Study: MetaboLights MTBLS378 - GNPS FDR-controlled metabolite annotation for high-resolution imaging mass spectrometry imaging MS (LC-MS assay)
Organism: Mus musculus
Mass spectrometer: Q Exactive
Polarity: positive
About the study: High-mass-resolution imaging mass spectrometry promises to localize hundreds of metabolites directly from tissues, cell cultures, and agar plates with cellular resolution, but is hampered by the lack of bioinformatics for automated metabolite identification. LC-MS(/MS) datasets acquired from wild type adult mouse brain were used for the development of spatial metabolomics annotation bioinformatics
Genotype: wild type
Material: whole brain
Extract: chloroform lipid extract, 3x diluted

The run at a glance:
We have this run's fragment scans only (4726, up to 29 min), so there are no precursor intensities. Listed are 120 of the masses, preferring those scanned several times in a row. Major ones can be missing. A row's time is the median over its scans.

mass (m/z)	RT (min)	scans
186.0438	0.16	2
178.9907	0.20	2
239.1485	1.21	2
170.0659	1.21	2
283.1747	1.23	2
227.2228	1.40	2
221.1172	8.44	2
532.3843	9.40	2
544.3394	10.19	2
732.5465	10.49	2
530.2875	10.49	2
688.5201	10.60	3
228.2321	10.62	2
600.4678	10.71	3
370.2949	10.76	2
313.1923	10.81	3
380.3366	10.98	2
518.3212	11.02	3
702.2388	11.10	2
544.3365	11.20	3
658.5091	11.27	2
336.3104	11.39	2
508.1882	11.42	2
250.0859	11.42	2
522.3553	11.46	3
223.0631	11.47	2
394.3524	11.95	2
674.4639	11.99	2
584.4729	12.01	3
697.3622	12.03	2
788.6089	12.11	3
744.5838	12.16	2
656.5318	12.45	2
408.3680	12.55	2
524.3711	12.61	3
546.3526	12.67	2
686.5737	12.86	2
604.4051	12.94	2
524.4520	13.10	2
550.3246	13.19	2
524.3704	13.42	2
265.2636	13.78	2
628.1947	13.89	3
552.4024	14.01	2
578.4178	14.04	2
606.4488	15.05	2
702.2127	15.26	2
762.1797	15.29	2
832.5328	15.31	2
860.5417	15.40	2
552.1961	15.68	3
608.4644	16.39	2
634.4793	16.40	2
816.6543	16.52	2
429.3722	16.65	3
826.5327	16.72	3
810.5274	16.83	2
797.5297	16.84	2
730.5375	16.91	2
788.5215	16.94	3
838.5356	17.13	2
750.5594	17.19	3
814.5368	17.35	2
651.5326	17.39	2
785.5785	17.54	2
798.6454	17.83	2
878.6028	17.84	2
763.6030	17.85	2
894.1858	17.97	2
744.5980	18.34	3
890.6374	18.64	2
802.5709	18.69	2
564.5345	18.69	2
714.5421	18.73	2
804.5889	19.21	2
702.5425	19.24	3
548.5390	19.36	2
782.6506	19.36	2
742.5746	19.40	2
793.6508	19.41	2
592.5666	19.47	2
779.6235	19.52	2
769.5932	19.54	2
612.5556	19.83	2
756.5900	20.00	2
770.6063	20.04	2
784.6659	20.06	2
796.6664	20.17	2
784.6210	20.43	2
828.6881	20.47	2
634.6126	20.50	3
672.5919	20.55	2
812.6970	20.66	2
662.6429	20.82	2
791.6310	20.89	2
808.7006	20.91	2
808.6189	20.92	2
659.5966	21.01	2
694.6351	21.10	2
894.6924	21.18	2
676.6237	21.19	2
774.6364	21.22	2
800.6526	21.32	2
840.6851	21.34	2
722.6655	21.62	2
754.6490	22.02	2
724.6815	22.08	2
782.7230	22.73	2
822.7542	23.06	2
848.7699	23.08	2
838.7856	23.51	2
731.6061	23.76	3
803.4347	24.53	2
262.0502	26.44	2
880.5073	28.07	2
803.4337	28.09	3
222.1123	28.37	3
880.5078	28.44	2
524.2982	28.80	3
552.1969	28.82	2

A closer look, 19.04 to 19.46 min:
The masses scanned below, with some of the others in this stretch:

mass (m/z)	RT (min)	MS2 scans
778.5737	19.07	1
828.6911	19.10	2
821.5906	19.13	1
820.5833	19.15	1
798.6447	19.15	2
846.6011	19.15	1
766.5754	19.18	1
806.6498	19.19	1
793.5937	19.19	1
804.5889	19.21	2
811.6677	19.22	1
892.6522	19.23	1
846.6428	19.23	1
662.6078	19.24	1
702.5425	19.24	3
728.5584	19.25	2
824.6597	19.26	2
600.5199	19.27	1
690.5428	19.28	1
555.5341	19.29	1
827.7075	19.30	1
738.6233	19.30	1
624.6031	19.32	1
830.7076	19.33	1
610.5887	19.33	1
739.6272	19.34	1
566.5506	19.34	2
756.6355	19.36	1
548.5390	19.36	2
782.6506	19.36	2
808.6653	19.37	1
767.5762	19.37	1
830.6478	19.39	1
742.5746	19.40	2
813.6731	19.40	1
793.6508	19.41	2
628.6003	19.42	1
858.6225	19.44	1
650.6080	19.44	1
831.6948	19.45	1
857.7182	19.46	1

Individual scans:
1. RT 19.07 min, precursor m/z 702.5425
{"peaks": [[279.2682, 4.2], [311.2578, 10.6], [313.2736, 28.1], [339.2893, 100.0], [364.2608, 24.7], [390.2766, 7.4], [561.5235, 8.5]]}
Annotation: C39H77NO7P+; most likely C39H76NO7P as [M+H]+. No structure assigned. (p = 0.99).
Peak formulas, by exact mass:
- 279.2682 C19H35O+
- 311.2578 C19H35O3+
- 313.2736 C19H37O3+
- 339.2893 C21H39O3+
- 364.2608 C18H39NO4P+
- 390.2766 C20H41NO4P+
- 561.5235 C37H69O3+

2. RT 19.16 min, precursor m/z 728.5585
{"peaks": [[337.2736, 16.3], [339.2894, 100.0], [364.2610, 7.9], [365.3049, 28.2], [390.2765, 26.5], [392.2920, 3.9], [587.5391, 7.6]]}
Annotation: C41H79NO7P+; most likely C41H78NO7P as [M+H]+. No structure assigned. (p = 0.97). Class: Glycerophospholipids.
Peak formulas, by exact mass:
- 337.2736 C21H37O3+
- 339.2894 C21H39O3+
- 364.2610 C18H39NO4P+
- 365.3049 C23H41O3+
- 390.2765 C20H41NO4P+
- 587.5391 C39H71O3+

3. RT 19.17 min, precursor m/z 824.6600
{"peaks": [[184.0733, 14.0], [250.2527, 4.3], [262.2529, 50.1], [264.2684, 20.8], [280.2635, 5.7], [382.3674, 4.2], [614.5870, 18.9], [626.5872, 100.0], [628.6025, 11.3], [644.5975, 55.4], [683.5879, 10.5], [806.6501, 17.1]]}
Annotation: C48H90NO9+; most likely C48H89NO9 as [M+H]+. No structure assigned. (p = 0.98).
Peak formulas, by exact mass:
- 250.2527 C17H32N+
- 262.2529 C18H32N+
- 264.2684 C18H34N+
- 280.2635 C18H34NO+
- 382.3674 C24H48NO2+
- 614.5870 C41H76NO2+
- 626.5872 C42H76NO2+
- 628.6025 C42H78NO2+
- 644.5975 C42H78NO3+
- 806.6501 C48H88NO8+ loss of H2O

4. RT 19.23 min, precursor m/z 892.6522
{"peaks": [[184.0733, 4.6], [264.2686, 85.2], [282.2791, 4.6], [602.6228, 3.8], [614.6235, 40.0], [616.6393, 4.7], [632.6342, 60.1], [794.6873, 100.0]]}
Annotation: C48H94NO11S+; most likely C48H93NO11S as [M+H]+. No structure assigned. (p = 0.94). Class: Sphingolipids.
Peak formulas, by exact mass:
- 264.2686 C18H34N+
- 282.2791 C18H36NO+
- 614.6235 C42H80NO+
- 616.6393 C42H82NO+
- 632.6342 C42H82NO2+
- 794.6873 C48H92NO7+ loss of H2O4S

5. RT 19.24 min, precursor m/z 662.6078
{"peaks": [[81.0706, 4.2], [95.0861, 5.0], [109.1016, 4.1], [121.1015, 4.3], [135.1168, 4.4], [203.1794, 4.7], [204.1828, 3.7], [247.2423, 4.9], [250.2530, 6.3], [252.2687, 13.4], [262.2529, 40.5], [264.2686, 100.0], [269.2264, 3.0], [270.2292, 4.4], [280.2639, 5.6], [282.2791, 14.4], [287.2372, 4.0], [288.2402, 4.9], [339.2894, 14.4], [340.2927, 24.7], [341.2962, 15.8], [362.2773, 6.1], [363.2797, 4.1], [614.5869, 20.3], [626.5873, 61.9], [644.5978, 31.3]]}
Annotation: The ion is C42H80NO4+. (p = 1.00).
Peak formulas, by exact mass:
- 81.0706 C6H9+
- 95.0861 C7H11+
- 109.1016 C8H13+
- 121.1015 C9H13+
- 135.1168 C10H15+
- 203.1794 C15H23+
- 247.2423 C18H31+
- 250.2530 C17H32N+
- 252.2687 C17H34N+
- 262.2529 C18H32N+
- 264.2686 C18H34N+
- 280.2639 C18H34NO+
- 282.2791 C18H36NO+
- 287.2372 C20H31O+
- 339.2894 C21H39O3+
- 614.5869 C41H76NO2+ loss of CH4O2
- 626.5873 C42H76NO2+ loss of 2 H2O
- 644.5978 C42H78NO3+ loss of H2O

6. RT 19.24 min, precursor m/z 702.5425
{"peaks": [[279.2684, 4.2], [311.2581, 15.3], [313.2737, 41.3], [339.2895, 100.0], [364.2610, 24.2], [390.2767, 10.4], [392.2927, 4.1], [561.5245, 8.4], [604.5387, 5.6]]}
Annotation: C39H77NO7P+; most likely C39H76NO7P as [M+H]+. No structure assigned. (p = 0.98).
Peak formulas, by exact mass:
- 279.2684 C19H35O+
- 311.2581 C19H35O3+
- 313.2737 C19H37O3+
- 339.2895 C21H39O3+
- 364.2610 C18H39NO4P+
- 390.2767 C20H41NO4P+
- 392.2927 C20H43NO4P+
- 561.5245 C37H69O3+

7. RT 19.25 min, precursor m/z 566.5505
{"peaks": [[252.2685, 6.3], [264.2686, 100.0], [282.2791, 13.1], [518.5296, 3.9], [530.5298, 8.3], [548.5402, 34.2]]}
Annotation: Fragments are those of a ceramide. Mass fits Cer 18:1;O2/18:0, C36H71NO3, as [M+H]+. Double-bond positions are not determined.
Peak formulas, by exact mass:
- 252.2685 C17H34N+
- 264.2686 C18H34N+
- 282.2791 C18H36NO+
- 530.5298 C36H68NO+ loss of 2 H2O
- 548.5402 C36H70NO2+ loss of H2O

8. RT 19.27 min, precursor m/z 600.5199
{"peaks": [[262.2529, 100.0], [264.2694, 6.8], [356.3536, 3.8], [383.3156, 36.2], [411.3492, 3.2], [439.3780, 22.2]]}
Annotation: The ion is C35H70NO6+. (p = 1.00).
Peak formulas, by exact mass:
- 262.2529 C18H32N+
- 264.2694 C18H34N+
- 383.3156 C23H43O4+
- 439.3780 C27H51O4+

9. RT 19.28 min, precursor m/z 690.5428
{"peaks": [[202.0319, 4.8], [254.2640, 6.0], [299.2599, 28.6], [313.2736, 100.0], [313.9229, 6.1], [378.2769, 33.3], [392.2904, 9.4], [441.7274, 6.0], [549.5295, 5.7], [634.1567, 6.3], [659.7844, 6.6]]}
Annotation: C38H77NO7P+; most likely C38H76NO7P as [M+H]+. No structure assigned. (p = 0.87).
Peak formulas, by exact mass:
- 299.2599 C21H33N+•
- 313.2736 C19H37O3+
- 378.2769 C19H41NO4P+

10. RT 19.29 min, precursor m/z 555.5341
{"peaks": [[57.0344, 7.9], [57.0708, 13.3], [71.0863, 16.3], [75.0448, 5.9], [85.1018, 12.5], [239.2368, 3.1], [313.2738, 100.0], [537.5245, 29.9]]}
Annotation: The ion is C35H71O4+. (p = 1.00). Class: Glycerolipids.
Peak formulas, by exact mass:
- 57.0344 C3H5O+
- 57.0708 C4H9+
- 71.0863 C5H11+
- 75.0448 C3H7O2+
- 85.1018 C6H13+
- 313.2738 C19H37O3+
- 537.5245 C35H69O3+ loss of H2O

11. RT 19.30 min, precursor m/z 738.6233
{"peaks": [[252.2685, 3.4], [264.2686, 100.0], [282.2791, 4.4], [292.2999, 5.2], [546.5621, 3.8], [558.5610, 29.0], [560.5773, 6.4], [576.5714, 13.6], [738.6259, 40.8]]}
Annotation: The ion is C44H84NO7+. (p = 0.98).
Peak formulas, by exact mass:
- 264.2686 C18H34N+
- 282.2791 C18H36NO+
- 292.2999 C20H38N+
- 558.5610 C38H72NO+
- 560.5773 C38H74NO+
- 576.5714 C38H74NO2+
- 738.6259 C44H84NO7+ (precursor)

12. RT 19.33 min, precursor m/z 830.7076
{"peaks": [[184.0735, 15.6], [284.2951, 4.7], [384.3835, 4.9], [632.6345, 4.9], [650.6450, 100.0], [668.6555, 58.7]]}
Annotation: C48H96NO9+; most likely C48H95NO9 as [M+H]+. No structure assigned. (p = 0.94). Class: Sphingolipids.
Peak formulas, by exact mass:
- 284.2951 C18H38NO+
- 384.3835 C24H50NO2+
- 632.6345 C42H82NO2+
- 650.6450 C42H84NO3+
- 668.6555 C42H86NO4+

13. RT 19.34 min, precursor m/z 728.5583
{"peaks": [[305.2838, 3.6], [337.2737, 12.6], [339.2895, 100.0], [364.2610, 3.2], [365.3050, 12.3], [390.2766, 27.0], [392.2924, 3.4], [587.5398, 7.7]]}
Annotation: C41H79NO7P+; most likely C41H78NO7P as [M+H]+. No structure assigned. (p = 0.96).
Peak formulas, by exact mass:
- 337.2737 C21H37O3+
- 339.2895 C21H39O3+
- 365.3050 C23H41O3+
- 390.2766 C20H41NO4P+
- 587.5398 C39H71O3+

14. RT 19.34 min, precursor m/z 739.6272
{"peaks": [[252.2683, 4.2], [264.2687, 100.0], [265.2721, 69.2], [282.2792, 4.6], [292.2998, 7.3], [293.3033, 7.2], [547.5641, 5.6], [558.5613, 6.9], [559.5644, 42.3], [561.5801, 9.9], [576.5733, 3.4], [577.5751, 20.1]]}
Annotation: The ion is C44H84NO7+. The selected precursor is its M+1 isotope peak.

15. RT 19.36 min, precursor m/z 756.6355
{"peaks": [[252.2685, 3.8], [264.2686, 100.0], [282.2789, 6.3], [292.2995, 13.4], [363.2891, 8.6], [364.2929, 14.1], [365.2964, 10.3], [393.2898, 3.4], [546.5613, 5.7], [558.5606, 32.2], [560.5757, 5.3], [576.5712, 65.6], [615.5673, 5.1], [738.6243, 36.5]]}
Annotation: hexosylceramide; HexCer 18:1;O2/20:0; C44H85NO8; [M+H]+.
Peak formulas, by exact mass:
- 264.2686 C18H34N+
- 282.2789 C18H36NO+
- 292.2995 C20H38N+
- 363.2891 C23H39O3+
- 546.5613 C37H72NO+
- 558.5606 C38H72NO+
- 560.5757 C38H74NO+
- 576.5712 C38H74NO2+
- 738.6243 C44H84NO7+ loss of H2O

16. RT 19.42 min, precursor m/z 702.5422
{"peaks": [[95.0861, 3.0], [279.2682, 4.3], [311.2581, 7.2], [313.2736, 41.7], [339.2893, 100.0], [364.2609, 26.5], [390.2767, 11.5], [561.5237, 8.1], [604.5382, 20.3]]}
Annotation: C39H77NO7P+; most likely C39H76NO7P as [M+H]+. No structure assigned. (p = 0.97).
Peak formulas, by exact mass:
- 279.2682 C19H35O+
- 311.2581 C19H35O3+
- 313.2736 C19H37O3+
- 339.2893 C21H39O3+
- 364.2609 C18H39NO4P+
- 390.2767 C20H41NO4P+
- 561.5237 C37H69O3+

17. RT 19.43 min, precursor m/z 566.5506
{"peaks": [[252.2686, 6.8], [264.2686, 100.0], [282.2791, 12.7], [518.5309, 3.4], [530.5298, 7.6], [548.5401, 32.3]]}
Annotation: Level 3: Cer 18:1;O2/18:0 | C36H71NO3 | [M+H]+.
Peak formulas, by exact mass:
- 252.2686 C17H34N+
- 264.2686 C18H34N+
- 282.2791 C18H36NO+
- 530.5298 C36H68NO+ loss of 2 H2O
- 548.5401 C36H70NO2+ loss of H2O

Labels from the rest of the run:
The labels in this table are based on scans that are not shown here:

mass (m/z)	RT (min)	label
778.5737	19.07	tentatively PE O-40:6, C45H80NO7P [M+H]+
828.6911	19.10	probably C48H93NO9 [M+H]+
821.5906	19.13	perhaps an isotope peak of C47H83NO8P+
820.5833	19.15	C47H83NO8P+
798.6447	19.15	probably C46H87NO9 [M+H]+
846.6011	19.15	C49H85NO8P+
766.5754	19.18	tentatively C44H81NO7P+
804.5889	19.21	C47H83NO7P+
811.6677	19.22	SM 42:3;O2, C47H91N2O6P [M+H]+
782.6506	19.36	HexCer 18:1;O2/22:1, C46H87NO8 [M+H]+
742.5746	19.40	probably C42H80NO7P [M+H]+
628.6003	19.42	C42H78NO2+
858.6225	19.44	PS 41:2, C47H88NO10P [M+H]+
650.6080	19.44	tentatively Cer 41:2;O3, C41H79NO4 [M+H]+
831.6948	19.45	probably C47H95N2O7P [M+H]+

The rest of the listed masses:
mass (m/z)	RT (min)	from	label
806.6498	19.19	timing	probably [M+H-H2O]+ of the molecule that gives 824.6597 (C48H89NO9)
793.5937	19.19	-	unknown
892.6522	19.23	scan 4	probably C48H93NO11S [M+H]+
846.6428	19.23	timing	probably [M+Na]+ of the molecule that gives 824.6597 (C48H89NO9)
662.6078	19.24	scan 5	C42H80NO4+
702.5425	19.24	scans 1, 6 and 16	probably C39H76NO7P [M+H]+
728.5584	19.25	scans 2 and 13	probably C41H78NO7P [M+H]+
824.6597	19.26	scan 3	probably C48H89NO9 [M+H]+
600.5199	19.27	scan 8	C35H70NO6+
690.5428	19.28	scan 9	probably C38H76NO7P [M+H]+
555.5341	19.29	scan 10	C35H71O4+
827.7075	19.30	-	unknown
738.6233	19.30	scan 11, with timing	probably [M+H-H2O]+ of the molecule that gives 756.6355 (HexCer 18:1;O2/20:0)
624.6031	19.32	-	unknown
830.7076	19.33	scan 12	probably C48H95NO9 [M+H]+
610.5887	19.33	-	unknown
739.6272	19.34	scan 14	perhaps an isotope peak of C44H84NO7+
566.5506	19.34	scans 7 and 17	Cer 18:1;O2/18:0, C36H71NO3 [M+H]+
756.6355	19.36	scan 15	HexCer 18:1;O2/20:0, C44H85NO8 [M+H]+
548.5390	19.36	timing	probably [M+H-H2O]+ of the molecule that gives 566.5506 (Cer 18:1;O2/18:0)
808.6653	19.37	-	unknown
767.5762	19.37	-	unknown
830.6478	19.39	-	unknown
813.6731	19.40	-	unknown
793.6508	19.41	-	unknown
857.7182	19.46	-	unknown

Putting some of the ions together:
- At 19.26 min, 3 masses probably come from one molecule, C48H89NO9: 824.6597 [M+H]+, 846.6428 [M+Na]+ and 806.6498 [M+H-H2O]+.
- At 19.34 min, 2 masses probably come from one molecule, Cer 18:1;O2/18:0 (C36H71NO3): 566.5506 [M+H]+ and 548.5390 [M+H-H2O]+.
- At 19.36 min, 2 masses probably come from one molecule, HexCer 18:1;O2/20:0 (C44H85NO8): 756.6355 [M+H]+ and 738.6233 [M+H-H2O]+.